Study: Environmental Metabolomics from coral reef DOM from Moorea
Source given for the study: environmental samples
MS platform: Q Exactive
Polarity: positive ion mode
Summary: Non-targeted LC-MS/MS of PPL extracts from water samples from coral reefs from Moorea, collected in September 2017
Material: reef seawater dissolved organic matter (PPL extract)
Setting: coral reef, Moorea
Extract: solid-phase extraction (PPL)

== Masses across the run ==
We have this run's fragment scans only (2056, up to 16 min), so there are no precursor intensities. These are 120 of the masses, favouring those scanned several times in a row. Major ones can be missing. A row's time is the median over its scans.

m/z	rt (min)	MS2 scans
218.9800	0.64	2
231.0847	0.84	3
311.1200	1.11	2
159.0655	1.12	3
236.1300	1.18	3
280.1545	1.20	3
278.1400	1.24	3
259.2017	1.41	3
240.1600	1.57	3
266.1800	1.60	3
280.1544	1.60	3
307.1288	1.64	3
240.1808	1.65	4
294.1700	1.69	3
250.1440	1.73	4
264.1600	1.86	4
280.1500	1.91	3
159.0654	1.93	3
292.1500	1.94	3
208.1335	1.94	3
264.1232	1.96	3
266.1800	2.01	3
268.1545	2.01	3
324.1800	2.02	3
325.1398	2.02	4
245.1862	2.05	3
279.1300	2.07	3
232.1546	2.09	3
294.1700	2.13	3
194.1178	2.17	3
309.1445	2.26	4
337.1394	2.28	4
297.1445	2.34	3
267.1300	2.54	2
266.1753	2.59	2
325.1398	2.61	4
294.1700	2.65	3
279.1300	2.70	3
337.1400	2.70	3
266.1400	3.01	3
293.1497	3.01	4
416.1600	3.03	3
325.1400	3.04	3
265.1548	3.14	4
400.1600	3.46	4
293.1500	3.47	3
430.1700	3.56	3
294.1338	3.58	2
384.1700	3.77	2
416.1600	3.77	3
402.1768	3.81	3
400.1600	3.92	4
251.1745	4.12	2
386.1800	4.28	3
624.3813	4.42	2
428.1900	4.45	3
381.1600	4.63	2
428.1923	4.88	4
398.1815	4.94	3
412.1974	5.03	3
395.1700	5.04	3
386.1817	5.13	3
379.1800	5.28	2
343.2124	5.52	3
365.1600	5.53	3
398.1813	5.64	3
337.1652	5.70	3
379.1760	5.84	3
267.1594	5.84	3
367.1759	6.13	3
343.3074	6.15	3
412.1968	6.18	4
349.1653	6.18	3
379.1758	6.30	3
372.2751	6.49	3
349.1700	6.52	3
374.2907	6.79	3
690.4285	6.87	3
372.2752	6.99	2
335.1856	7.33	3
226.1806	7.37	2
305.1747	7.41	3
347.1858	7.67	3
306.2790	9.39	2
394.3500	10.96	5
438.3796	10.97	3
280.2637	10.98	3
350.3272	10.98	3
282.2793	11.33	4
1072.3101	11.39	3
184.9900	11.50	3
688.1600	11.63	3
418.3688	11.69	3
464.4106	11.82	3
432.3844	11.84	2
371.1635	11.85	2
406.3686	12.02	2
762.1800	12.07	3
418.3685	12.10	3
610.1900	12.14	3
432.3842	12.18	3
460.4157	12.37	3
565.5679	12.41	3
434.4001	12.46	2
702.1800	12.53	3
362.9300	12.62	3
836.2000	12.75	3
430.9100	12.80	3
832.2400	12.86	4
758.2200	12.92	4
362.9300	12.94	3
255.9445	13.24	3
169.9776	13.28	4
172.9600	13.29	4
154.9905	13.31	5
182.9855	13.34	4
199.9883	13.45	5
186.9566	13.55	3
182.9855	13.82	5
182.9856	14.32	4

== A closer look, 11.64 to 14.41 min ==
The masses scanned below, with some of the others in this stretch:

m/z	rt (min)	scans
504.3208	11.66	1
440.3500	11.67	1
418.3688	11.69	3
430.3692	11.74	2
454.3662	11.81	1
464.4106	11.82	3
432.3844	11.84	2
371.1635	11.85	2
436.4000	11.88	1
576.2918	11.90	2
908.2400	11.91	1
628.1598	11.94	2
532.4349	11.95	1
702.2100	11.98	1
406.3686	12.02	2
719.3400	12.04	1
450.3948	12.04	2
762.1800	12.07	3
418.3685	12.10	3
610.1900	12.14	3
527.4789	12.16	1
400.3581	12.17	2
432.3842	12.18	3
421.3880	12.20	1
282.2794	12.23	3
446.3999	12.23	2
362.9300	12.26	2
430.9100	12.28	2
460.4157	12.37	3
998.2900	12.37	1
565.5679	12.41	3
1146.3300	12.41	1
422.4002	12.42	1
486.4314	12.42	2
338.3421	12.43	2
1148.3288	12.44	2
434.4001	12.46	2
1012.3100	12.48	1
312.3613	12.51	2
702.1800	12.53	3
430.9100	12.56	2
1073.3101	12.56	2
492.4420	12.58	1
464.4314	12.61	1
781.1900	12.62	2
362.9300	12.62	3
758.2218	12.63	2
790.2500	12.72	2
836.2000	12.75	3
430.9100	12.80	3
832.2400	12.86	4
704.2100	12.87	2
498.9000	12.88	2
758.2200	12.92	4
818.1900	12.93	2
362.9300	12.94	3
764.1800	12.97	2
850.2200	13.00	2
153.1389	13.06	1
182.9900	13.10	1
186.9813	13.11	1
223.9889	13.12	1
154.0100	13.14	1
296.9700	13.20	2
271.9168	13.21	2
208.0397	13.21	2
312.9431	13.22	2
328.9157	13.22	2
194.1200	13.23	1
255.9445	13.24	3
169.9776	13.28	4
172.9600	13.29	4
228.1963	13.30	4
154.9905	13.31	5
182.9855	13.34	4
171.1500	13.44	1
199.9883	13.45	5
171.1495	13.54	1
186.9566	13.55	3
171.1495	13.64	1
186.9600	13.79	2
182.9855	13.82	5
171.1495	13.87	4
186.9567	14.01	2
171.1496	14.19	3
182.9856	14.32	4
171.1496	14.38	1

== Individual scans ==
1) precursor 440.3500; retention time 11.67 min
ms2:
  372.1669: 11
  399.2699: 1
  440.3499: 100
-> Ion formula probably C27H47NNaO2+. Another ion of the same compound would help confirm this.

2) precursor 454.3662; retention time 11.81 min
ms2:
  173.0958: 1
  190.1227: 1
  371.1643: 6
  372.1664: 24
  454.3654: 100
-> Ion formula C28H49NNaO2+; adduct and structure open. Another ion of the same compound would help confirm this.

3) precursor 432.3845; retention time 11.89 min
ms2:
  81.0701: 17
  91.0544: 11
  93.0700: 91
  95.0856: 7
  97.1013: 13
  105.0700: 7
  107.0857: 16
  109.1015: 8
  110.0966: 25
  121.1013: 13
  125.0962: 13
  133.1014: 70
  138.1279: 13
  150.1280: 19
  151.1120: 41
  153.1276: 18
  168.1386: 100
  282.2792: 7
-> C28H50NO2+; most likely C28H49NO2 as [M+H]+. No structure assigned. Estimated probability 0.76.
Peak assignments:
81.0701 C6H9+
91.0544 C7H7+
93.0700 C7H9+
95.0856 C7H11+
97.1013 C7H13+
105.0700 C8H9+
107.0857 C8H11+
109.1015 C8H13+
110.0966 C7H12N+
121.1013 C9H13+
125.0962 C8H13O+
133.1014 C10H13+
138.1279 C9H16N+
150.1280 C10H16N+
151.1120 C10H15O+
153.1276 C10H17O+
168.1386 C10H18NO+
282.2792 C18H36NO+

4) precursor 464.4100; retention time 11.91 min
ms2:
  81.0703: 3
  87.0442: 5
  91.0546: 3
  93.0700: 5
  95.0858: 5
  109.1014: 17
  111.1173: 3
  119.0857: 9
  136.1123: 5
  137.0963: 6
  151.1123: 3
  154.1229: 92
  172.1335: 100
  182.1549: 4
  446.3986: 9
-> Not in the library, but it fragments like FA 20:1 amide of gamma-aminobutyric acid offset by +68.0626 = +C5H8. So [M+H]+ of C29H53NO3. The scaffold is a hypothesis.
Peak assignments:
81.0703 C6H9+
87.0442 C4H7O2+
93.0700 C7H9+
95.0858 C7H11+
109.1014 C8H13+
111.1173 C8H15+
154.1229 C9H16NO+
172.1335 C9H18NO2+

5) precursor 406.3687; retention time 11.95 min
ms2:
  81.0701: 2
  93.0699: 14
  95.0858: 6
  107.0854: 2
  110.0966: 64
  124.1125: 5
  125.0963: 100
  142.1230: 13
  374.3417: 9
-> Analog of FA 18:1 amide of tyramine; mass difference +4.0313, +H4. That gives C26H47NO2 ([M+H]+). Treat the relationship as a lead only.
Peak assignments:
81.0701 C6H9+
93.0699 C7H9+
95.0858 C7H11+
107.0854 C8H11+
125.0963 C8H13O+
142.1230 C8H16NO+

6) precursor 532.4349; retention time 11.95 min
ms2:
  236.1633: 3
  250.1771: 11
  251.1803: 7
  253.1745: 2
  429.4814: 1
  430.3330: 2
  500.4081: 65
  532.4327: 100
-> Ion formula probably C31H59NNaO4+. Another ion of the same compound would help confirm this. Estimated probability 0.58.
Peak assignments:
236.1633 C12H23NNaO2+
250.1771 C13H25NNaO2+
251.1803 C19H23+
500.4081 C30H55NNaO3+ (loss of CH4O)
532.4327 precursor

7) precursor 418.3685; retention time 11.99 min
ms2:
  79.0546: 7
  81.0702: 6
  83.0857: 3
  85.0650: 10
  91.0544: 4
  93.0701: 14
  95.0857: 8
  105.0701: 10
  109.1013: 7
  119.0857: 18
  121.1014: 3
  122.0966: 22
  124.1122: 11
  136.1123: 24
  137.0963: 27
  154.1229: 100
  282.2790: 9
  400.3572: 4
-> Ion formula probably C27H48NO2+. Estimated probability 0.60.
Peak assignments:
79.0546 C6H7+
81.0702 C6H9+
85.0650 C5H9O+
91.0544 C7H7+
93.0701 C7H9+
95.0857 C7H11+
105.0701 C8H9+
109.1013 C8H13+
119.0857 C9H11+
122.0966 C8H12N+
124.1122 C8H14N+
136.1123 C9H14N+
137.0963 C9H13O+
154.1229 C9H16NO+
282.2790 C18H36NO+

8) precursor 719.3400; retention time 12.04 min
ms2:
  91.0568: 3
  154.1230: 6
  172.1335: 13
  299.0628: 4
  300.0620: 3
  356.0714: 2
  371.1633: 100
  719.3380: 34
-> Fragments with one fitting formula: 172.1335 C9H18NO2+, 154.1230 C9H16NO+.

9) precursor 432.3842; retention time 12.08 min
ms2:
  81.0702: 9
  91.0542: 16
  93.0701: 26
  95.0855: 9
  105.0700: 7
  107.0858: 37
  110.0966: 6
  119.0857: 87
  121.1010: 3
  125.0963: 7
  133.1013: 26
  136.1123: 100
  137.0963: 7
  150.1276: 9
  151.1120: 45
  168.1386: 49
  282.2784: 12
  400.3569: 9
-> C28H50NO2+; most likely C28H49NO2 as [M+H]+. No structure assigned. Estimated probability 0.71.
Peak assignments:
81.0702 C6H9+
91.0542 C7H7+
93.0701 C7H9+
95.0855 C7H11+
105.0700 C8H9+
107.0858 C8H11+
110.0966 C7H12N+
119.0857 C9H11+
125.0963 C8H13O+
133.1013 C10H13+
136.1123 C9H14N+
137.0963 C9H13O+
150.1276 C10H16N+
151.1120 C10H15O+
168.1386 C10H18NO+
400.3569 C27H46NO+ (loss of CH4O)

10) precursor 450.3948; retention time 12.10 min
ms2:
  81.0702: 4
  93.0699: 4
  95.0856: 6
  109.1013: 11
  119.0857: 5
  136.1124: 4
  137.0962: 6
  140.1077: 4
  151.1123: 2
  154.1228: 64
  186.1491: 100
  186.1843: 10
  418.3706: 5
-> C28H52NO3+; most likely C28H51NO3 as [M+H]+. No structure assigned. Estimated probability 0.99.
Peak assignments:
81.0702 C6H9+
95.0856 C7H11+
109.1013 C8H13+
119.0857 C9H11+
136.1124 C9H14N+
137.0962 C9H13O+
154.1228 C9H16NO+
186.1491 C10H20NO2+
Possible structures for C28H51NO3 [M+H]+ (probability):
CCCCCCCCC=CCCCCCCCC(=O)NCC1(CC(=O)OC)CCCCC1 (in silico), p=15%
not listed, p=85%

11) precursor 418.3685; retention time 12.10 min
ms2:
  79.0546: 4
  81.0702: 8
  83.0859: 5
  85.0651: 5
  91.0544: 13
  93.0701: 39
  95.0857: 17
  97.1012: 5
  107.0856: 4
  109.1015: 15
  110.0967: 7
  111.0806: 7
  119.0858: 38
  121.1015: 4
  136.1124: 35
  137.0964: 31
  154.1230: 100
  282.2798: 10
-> Ion formula probably C27H48NO2+. Estimated probability 0.60.
Peak assignments:
79.0546 C6H7+
81.0702 C6H9+
83.0859 C6H11+
85.0651 C5H9O+
91.0544 C7H7+
93.0701 C7H9+
95.0857 C7H11+
97.1012 C7H13+
107.0856 C8H11+
109.1015 C8H13+
110.0967 C7H12N+
111.0806 C7H11O+
119.0858 C9H11+
136.1124 C9H14N+
137.0964 C9H13O+
154.1230 C9H16NO+
282.2798 C18H36NO+

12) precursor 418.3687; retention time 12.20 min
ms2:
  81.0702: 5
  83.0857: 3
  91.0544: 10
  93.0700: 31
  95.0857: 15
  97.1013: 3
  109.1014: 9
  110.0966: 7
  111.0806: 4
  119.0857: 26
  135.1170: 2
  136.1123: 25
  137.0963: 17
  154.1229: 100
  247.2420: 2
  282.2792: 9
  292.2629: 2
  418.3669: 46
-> Ion formula probably C27H48NO2+. Estimated probability 0.60.
Peak assignments:
81.0702 C6H9+
91.0544 C7H7+
93.0700 C7H9+
95.0857 C7H11+
109.1014 C8H13+
110.0966 C7H12N+
111.0806 C7H11O+
119.0857 C9H11+
136.1123 C9H14N+
137.0963 C9H13O+
154.1229 C9H16NO+
282.2792 C18H36NO+
418.3669 precursor

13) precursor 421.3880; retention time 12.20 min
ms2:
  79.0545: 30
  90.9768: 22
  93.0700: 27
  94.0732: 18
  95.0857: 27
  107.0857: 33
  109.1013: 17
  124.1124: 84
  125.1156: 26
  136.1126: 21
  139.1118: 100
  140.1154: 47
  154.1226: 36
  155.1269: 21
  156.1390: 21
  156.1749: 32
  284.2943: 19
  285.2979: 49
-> Fragments with one fitting formula: 156.1749 C10H22N+, 154.1226 C9H16NO+, 139.1118 C9H15O+, 136.1126 C9H14N+, 124.1124 C8H14N+, 109.1013 C8H13+, 107.0857 C8H11+, 95.0857 C7H11+, 93.0700 C7H9+, 79.0545 C6H7+.

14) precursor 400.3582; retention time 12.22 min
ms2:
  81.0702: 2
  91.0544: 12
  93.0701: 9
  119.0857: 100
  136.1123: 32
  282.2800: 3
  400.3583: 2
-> Ion formula C27H46NO+; adduct and structure open. Estimated probability 1.00.
Peak assignments:
91.0544 C7H7+
93.0701 C7H9+
119.0857 C9H11+
136.1123 C9H14N+
400.3583 precursor

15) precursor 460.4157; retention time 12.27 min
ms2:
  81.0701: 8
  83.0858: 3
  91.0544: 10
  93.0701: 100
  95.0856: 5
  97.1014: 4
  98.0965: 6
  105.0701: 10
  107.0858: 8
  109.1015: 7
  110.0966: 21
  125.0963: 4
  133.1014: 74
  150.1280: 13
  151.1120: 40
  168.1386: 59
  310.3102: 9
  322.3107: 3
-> Ion formula C30H54NO2+; adduct and structure open. Estimated probability 0.97.
Peak assignments:
81.0701 C6H9+
91.0544 C7H7+
93.0701 C7H9+
95.0856 C7H11+
98.0965 C6H12N+
105.0701 C8H9+
107.0858 C8H11+
109.1015 C8H13+
110.0966 C7H12N+
125.0963 C8H13O+
133.1014 C10H13+
150.1280 C10H16N+
151.1120 C10H15O+
168.1386 C10H18NO+
310.3102 C20H40NO+

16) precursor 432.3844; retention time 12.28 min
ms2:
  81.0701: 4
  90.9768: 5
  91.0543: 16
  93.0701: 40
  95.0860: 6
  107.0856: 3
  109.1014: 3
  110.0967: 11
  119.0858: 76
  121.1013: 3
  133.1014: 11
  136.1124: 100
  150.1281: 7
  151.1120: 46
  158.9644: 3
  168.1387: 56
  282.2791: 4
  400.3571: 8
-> C28H50NO2+; most likely C28H49NO2 as [M+H]+. No structure assigned. Estimated probability 0.73.
Peak assignments:
91.0543 C7H7+
93.0701 C7H9+
95.0860 C7H11+
110.0967 C7H12N+
119.0858 C9H11+
133.1014 C10H13+
136.1124 C9H14N+
150.1281 C10H16N+
151.1120 C10H15O+
168.1387 C10H18NO+
282.2791 C18H36NO+
400.3571 C27H46NO+ (loss of CH4O)

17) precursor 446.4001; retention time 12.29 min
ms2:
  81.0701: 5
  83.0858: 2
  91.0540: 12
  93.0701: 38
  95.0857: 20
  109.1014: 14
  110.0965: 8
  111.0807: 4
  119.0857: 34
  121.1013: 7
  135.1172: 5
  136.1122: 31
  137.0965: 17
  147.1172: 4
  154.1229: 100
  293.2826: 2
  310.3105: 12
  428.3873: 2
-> Ion formula C29H52NO2+; adduct and structure open. Estimated probability 0.95.
Peak assignments:
81.0701 C6H9+
91.0540 C7H7+
93.0701 C7H9+
95.0857 C7H11+
109.1014 C8H13+
110.0965 C7H12N+
111.0807 C7H11O+
119.0857 C9H11+
121.1013 C9H13+
135.1172 C10H15+
136.1122 C9H14N+
137.0965 C9H13O+
147.1172 C11H15+
154.1229 C9H16NO+
310.3105 C20H40NO+

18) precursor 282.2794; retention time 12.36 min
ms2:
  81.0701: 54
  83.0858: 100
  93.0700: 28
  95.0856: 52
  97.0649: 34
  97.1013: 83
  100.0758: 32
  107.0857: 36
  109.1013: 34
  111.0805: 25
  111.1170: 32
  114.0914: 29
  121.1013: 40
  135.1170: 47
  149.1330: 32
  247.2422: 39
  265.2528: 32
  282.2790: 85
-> C18H35NO, seen as [M+H]+: FA 18:1 amide. Compound class: fatty acid amide.
Peak assignments:
81.0701 C6H9+
83.0858 C6H11+
93.0700 C7H9+
95.0856 C7H11+
97.0649 C6H9O+
97.1013 C7H13+
100.0758 C5H10NO+
107.0857 C8H11+
109.1013 C8H13+
111.0805 C7H11O+
111.1170 C8H15+
114.0914 C6H12NO+
121.1013 C9H13+
135.1170 C10H15+
149.1330 C11H17+
247.2422 C18H31+ (loss of H2O + NH3)
265.2528 C18H33O+ (loss of NH3)
282.2790 precursor

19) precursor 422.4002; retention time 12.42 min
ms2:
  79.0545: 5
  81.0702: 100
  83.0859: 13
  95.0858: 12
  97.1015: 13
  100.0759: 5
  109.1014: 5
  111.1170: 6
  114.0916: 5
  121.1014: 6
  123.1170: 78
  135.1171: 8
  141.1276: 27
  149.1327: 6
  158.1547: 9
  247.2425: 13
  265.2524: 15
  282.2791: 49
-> Ion formula probably C27H52NO2+. Estimated probability 0.80.
Peak assignments:
79.0545 C6H7+
81.0702 C6H9+
83.0859 C6H11+
95.0858 C7H11+
97.1015 C7H13+
100.0759 C5H10NO+
109.1014 C8H13+
111.1170 C8H15+
114.0916 C6H12NO+
121.1014 C9H13+
123.1170 C9H15+
135.1171 C10H15+
141.1276 C9H17O+
149.1327 C11H17+
158.1547 C9H20NO+
247.2425 C18H31+
265.2524 C18H33O+
282.2791 C18H36NO+

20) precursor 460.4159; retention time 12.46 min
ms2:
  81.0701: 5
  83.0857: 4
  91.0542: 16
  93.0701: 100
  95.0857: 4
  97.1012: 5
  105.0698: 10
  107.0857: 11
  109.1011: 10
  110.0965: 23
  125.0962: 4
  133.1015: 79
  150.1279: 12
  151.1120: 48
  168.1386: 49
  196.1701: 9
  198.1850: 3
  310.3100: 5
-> Ion formula C30H54NO2+; adduct and structure open. Estimated probability 0.97.
Peak assignments:
81.0701 C6H9+
83.0857 C6H11+
91.0542 C7H7+
93.0701 C7H9+
95.0857 C7H11+
97.1012 C7H13+
105.0698 C8H9+
107.0857 C8H11+
109.1011 C8H13+
110.0965 C7H12N+
125.0962 C8H13O+
133.1015 C10H13+
150.1279 C10H16N+
151.1120 C10H15O+
168.1386 C10H18NO+
196.1701 C12H22NO+
310.3100 C20H40NO+

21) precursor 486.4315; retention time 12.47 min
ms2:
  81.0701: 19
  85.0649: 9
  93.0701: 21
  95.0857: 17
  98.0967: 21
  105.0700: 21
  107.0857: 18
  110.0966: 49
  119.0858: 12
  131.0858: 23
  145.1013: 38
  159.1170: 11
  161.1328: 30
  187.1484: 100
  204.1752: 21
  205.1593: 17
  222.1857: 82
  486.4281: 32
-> Ion formula C32H56NO2+; adduct and structure open. Estimated probability 0.98.
Peak assignments:
81.0701 C6H9+
85.0649 C5H9O+
93.0701 C7H9+
95.0857 C7H11+
98.0967 C6H12N+
105.0700 C8H9+
107.0857 C8H11+
110.0966 C7H12N+
119.0858 C9H11+
131.0858 C10H11+
145.1013 C11H13+
159.1170 C12H15+
161.1328 C12H17+
187.1484 C14H19+
204.1752 C14H22N+
205.1593 C14H21O+
222.1857 C14H24NO+
486.4281 precursor

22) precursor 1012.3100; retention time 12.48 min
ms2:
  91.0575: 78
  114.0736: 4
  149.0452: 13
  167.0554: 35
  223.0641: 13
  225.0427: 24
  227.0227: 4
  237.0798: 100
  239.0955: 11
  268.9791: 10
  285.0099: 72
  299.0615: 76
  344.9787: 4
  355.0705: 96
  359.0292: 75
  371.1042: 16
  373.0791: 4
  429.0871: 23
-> Reads as siloxane background ion. Estimated probability 0.95.

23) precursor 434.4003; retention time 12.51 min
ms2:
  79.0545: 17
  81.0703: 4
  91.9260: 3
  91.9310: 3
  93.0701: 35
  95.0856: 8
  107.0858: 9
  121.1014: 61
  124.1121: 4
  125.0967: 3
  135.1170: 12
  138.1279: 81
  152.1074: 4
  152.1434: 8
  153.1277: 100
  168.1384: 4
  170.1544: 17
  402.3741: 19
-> C28H52NO2+; most likely C28H51NO2 as [M+H]+. No structure assigned. Estimated probability 0.77.
Peak assignments:
79.0545 C6H7+
81.0703 C6H9+
93.0701 C7H9+
95.0856 C7H11+
107.0858 C8H11+
121.1014 C9H13+
135.1170 C10H15+
138.1279 C9H16N+
152.1434 C10H18N+
153.1277 C10H17O+
168.1384 C10H18NO+
170.1544 C10H20NO+
402.3741 C27H48NO+ (loss of CH4O)

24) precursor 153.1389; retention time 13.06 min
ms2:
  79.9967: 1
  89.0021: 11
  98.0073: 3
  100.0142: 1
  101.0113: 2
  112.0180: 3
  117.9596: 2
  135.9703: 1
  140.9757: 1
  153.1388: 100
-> Ion formula probably C9H17N2+. Another ion of the same compound would help confirm this.

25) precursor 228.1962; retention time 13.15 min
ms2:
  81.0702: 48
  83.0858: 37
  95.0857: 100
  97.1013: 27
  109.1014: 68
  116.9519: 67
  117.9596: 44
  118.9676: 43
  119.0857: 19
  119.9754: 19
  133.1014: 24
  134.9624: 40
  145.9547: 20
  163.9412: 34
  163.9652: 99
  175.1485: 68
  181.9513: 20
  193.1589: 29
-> Ion formula C13H26NO2+; adduct and structure open. Estimated probability 0.99.
Peak assignments:
81.0702 C6H9+
83.0858 C6H11+
95.0857 C7H11+
97.1013 C7H13+
109.1014 C8H13+
119.0857 C9H11+
133.1014 C10H13+
175.1485 C13H19+ (loss of 2 H2O + NH3)
193.1589 C13H21O+ (loss of H2O + NH3)

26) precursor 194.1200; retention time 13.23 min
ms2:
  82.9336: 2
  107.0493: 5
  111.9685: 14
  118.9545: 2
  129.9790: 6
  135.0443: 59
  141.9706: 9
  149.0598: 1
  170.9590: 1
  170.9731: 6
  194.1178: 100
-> Ion formula C11H16NO2+; adduct and structure open. Estimated probability 0.91.
Peak assignments:
107.0493 C7H7O+ (loss of C4H9NO)
135.0443 C8H7O2+ (loss of C3H9N)
194.1178 precursor

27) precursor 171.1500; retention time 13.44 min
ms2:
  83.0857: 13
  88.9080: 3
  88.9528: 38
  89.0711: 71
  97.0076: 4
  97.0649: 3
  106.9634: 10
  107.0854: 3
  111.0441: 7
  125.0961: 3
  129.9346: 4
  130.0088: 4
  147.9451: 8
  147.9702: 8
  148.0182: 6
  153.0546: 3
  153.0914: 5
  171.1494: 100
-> C9H19N2O+; most likely C9H18N2O as [M+H]+. No structure assigned. Estimated probability 0.94.
Peak assignments:
83.0857 C6H11+ (loss of C3H8N2O)
89.0711 C3H9N2O+ (loss of C6H10)
97.0649 C6H9O+ (loss of C3H10N2)
107.0854 C8H11+
125.0961 C8H13O+ (loss of CH6N2)
171.1494 precursor

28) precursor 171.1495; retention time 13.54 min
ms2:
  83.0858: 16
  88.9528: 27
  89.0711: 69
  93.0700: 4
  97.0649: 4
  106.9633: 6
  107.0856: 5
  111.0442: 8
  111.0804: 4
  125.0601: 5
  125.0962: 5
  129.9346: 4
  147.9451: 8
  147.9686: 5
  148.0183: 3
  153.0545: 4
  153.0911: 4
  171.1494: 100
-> C9H19N2O+; most likely C9H18N2O as [M+H]+. No structure assigned. Estimated probability 0.95.
Peak assignments:
83.0858 C6H11+ (loss of C3H8N2O)
89.0711 C3H9N2O+ (loss of C6H10)
93.0700 C7H9+
97.0649 C6H9O+ (loss of C3H10N2)
107.0856 C8H11+
111.0804 C7H11O+ (loss of C2H8N2)
125.0962 C8H13O+ (loss of CH6N2)
171.1494 precursor

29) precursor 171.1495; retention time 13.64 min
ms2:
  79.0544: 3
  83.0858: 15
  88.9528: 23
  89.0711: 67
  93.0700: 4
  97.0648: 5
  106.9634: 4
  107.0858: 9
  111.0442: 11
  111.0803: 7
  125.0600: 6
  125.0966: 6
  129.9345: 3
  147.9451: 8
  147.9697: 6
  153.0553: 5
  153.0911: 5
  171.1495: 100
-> C9H19N2O+; most likely C9H18N2O as [M+H]+. No structure assigned. Estimated probability 0.95.
Peak assignments:
79.0544 C6H7+
83.0858 C6H11+ (loss of C3H8N2O)
89.0711 C3H9N2O+ (loss of C6H10)
93.0700 C7H9+
97.0648 C6H9O+ (loss of C3H10N2)
107.0858 C8H11+
111.0803 C7H11O+ (loss of C2H8N2)
125.0966 C8H13O+ (loss of CH6N2)
171.1495 precursor

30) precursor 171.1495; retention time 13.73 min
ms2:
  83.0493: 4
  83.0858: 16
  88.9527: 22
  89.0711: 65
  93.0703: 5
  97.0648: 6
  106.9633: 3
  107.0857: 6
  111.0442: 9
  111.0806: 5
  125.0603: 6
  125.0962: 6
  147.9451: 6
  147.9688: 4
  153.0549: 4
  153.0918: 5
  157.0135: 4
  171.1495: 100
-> C9H19N2O+; most likely C9H18N2O as [M+H]+. No structure assigned. Estimated probability 0.95.
Peak assignments:
83.0493 C5H7O+ (loss of C4H12N2)
83.0858 C6H11+ (loss of C3H8N2O)
89.0711 C3H9N2O+ (loss of C6H10)
93.0703 C7H9+
97.0648 C6H9O+ (loss of C3H10N2)
107.0857 C8H11+
111.0806 C7H11O+ (loss of C2H8N2)
125.0962 C8H13O+ (loss of CH6N2)
171.1495 precursor

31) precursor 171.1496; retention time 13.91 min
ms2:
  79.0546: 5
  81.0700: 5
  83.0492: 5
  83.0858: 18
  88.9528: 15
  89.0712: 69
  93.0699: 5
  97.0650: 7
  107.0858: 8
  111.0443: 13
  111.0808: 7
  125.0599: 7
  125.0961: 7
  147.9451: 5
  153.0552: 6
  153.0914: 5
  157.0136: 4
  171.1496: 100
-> C9H19N2O+; most likely C9H18N2O as [M+H]+. No structure assigned. Estimated probability 0.95.
Peak assignments:
79.0546 C6H7+
81.0700 C6H9+ (loss of C3H10N2O)
83.0492 C5H7O+ (loss of C4H12N2)
83.0858 C6H11+ (loss of C3H8N2O)
89.0712 C3H9N2O+ (loss of C6H10)
93.0699 C7H9+
97.0650 C6H9O+ (loss of C3H10N2)
107.0858 C8H11+
111.0808 C7H11O+ (loss of C2H8N2)
125.0961 C8H13O+ (loss of CH6N2)
171.1496 precursor

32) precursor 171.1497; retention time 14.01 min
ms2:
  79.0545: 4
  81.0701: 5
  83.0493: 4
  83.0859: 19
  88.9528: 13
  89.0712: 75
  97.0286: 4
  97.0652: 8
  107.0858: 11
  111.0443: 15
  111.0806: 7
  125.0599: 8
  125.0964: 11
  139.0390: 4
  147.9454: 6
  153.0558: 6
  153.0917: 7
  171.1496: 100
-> C9H19N2O+; most likely C9H18N2O as [M+H]+. No structure assigned. Estimated probability 0.95.
Peak assignments:
79.0545 C6H7+
81.0701 C6H9+ (loss of C3H10N2O)
83.0493 C5H7O+ (loss of C4H12N2)
83.0859 C6H11+ (loss of C3H8N2O)
89.0712 C3H9N2O+ (loss of C6H10)
97.0652 C6H9O+ (loss of C3H10N2)
107.0858 C8H11+
111.0806 C7H11O+ (loss of C2H8N2)
125.0964 C8H13O+ (loss of CH6N2)
171.1496 precursor

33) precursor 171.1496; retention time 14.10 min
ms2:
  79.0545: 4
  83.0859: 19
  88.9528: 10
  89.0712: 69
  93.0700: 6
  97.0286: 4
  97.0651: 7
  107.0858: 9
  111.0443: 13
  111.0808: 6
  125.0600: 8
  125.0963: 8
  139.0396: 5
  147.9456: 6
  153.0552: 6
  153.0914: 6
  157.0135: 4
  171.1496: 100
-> C9H19N2O+; most likely C9H18N2O as [M+H]+. No structure assigned. Estimated probability 0.95.
Peak assignments:
79.0545 C6H7+
83.0859 C6H11+ (loss of C3H8N2O)
89.0712 C3H9N2O+ (loss of C6H10)
93.0700 C7H9+
97.0651 C6H9O+ (loss of C3H10N2)
107.0858 C8H11+
111.0808 C7H11O+ (loss of C2H8N2)
125.0963 C8H13O+ (loss of CH6N2)
171.1496 precursor

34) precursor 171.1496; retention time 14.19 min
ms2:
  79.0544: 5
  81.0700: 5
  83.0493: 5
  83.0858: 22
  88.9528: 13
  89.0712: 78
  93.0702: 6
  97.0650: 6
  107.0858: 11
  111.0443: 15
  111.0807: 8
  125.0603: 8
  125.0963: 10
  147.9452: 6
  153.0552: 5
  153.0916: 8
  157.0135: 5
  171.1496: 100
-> C9H19N2O+; most likely C9H18N2O as [M+H]+. No structure assigned. Estimated probability 0.95.
Peak assignments:
79.0544 C6H7+
81.0700 C6H9+ (loss of C3H10N2O)
83.0493 C5H7O+ (loss of C4H12N2)
83.0858 C6H11+ (loss of C3H8N2O)
89.0712 C3H9N2O+ (loss of C6H10)
93.0702 C7H9+
97.0650 C6H9O+ (loss of C3H10N2)
107.0858 C8H11+
111.0807 C7H11O+ (loss of C2H8N2)
125.0963 C8H13O+ (loss of CH6N2)
171.1496 precursor

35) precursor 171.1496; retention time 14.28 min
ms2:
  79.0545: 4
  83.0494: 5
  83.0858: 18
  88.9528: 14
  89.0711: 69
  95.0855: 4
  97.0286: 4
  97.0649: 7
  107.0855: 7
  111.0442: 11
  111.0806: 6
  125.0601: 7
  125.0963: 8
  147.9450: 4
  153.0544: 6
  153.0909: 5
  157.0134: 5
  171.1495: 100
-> C9H19N2O+; most likely C9H18N2O as [M+H]+. No structure assigned. Estimated probability 0.95.
Peak assignments:
79.0545 C6H7+
83.0494 C5H7O+ (loss of C4H12N2)
83.0858 C6H11+ (loss of C3H8N2O)
89.0711 C3H9N2O+ (loss of C6H10)
95.0855 C7H11+ (loss of C2H8N2O)
97.0649 C6H9O+ (loss of C3H10N2)
107.0855 C8H11+
111.0806 C7H11O+ (loss of C2H8N2)
125.0963 C8H13O+ (loss of CH6N2)
171.1495 precursor

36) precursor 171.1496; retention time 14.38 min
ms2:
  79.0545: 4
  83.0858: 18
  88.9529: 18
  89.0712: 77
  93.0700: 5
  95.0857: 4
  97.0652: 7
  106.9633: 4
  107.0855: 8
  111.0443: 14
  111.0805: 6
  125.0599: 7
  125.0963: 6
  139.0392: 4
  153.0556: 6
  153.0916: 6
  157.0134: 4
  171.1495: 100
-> C9H19N2O+; most likely C9H18N2O as [M+H]+. No structure assigned. Estimated probability 0.95.
Peak assignments:
79.0545 C6H7+
83.0858 C6H11+ (loss of C3H8N2O)
89.0712 C3H9N2O+ (loss of C6H10)
93.0700 C7H9+
95.0857 C7H11+ (loss of C2H8N2O)
97.0652 C6H9O+ (loss of C3H10N2)
107.0855 C8H11+
111.0805 C7H11O+ (loss of C2H8N2)
125.0963 C8H13O+ (loss of CH6N2)
171.1495 precursor

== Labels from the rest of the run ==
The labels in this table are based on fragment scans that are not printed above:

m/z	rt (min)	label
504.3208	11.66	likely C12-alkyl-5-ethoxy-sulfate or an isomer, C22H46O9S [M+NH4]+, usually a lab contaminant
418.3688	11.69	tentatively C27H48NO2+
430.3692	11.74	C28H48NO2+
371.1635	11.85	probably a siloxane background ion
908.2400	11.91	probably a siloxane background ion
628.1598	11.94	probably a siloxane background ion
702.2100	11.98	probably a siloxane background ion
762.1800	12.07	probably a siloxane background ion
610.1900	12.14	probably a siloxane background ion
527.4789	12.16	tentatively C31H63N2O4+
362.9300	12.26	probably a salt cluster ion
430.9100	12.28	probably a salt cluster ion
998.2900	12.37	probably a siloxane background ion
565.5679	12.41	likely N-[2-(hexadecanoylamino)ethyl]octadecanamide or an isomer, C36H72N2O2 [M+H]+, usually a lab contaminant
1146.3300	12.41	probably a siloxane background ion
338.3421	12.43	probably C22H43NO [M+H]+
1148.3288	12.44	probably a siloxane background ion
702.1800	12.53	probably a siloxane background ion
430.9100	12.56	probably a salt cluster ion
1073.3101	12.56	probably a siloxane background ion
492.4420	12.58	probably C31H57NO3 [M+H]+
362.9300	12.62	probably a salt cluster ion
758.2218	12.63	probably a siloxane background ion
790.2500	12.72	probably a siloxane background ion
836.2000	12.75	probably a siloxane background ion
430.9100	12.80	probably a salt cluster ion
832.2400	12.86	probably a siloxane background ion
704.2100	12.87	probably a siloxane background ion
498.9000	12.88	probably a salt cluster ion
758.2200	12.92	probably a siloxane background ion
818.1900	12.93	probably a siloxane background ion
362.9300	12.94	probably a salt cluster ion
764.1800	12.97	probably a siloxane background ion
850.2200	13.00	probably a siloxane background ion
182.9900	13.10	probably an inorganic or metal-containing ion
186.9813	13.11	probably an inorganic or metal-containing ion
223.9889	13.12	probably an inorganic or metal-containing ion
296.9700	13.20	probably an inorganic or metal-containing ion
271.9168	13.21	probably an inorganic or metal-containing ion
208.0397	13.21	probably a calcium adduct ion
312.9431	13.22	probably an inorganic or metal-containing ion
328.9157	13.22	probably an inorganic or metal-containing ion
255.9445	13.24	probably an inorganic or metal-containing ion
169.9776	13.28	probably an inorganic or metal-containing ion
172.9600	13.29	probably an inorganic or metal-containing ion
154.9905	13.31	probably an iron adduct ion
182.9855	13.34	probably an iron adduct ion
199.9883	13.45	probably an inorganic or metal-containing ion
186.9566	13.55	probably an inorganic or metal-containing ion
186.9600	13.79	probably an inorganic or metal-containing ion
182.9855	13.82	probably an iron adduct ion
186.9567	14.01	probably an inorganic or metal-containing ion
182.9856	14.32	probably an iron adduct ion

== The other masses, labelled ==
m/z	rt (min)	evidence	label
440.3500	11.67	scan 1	tentatively C27H47NNaO2+
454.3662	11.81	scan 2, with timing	probably [M+Na]+ of the molecule that gives 432.3844 (C28H49NO2)
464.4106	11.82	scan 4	probably C29H53NO3 [M+H]+
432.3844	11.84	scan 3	probably C28H49NO2 [M+H]+
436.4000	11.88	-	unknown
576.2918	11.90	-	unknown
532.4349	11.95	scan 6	tentatively C31H59NNaO4+
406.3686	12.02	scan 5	probably C26H47NO2 [M+H]+
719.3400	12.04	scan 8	unknown
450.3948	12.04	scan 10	probably C28H51NO3 [M+H]+
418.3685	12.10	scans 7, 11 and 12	tentatively C27H48NO2+
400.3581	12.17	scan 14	C27H46NO+
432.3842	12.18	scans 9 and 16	probably C28H49NO2 [M+H]+
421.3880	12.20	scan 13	unknown
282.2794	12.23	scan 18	putatively FA 18:1 amide, C18H35NO [M+H]+, usually a lab contaminant
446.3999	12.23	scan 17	C29H52NO2+
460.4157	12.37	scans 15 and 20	C30H54NO2+
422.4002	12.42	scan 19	tentatively C27H52NO2+
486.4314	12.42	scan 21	C32H56NO2+
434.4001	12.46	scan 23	probably C28H51NO2 [M+H]+
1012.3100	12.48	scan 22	probably a siloxane background ion
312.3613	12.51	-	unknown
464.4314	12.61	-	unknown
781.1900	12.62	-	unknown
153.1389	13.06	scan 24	tentatively C9H17N2+
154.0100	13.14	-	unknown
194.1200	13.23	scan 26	C11H16NO2+
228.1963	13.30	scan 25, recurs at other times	C13H26NO2+ (perhaps background, or a peak's tail)
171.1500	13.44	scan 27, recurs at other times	probably C9H18N2O [M+H]+ (perhaps background, or a peak's tail)
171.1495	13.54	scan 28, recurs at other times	probably C9H18N2O [M+H]+ (perhaps background, or a peak's tail)
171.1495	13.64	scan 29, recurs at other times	probably C9H18N2O [M+H]+ (perhaps background, or a peak's tail)
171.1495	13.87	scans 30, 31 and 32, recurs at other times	probably C9H18N2O [M+H]+ (perhaps background, or a peak's tail)
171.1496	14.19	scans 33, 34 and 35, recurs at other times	probably C9H18N2O [M+H]+ (perhaps background, or a peak's tail)
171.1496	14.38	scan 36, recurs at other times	probably C9H18N2O [M+H]+ (perhaps background, or a peak's tail)

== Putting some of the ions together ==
- At 11.84 min, 2 masses probably come from one molecule, C28H49NO2: 432.3844 [M+H]+ and 454.3662 [M+Na]+.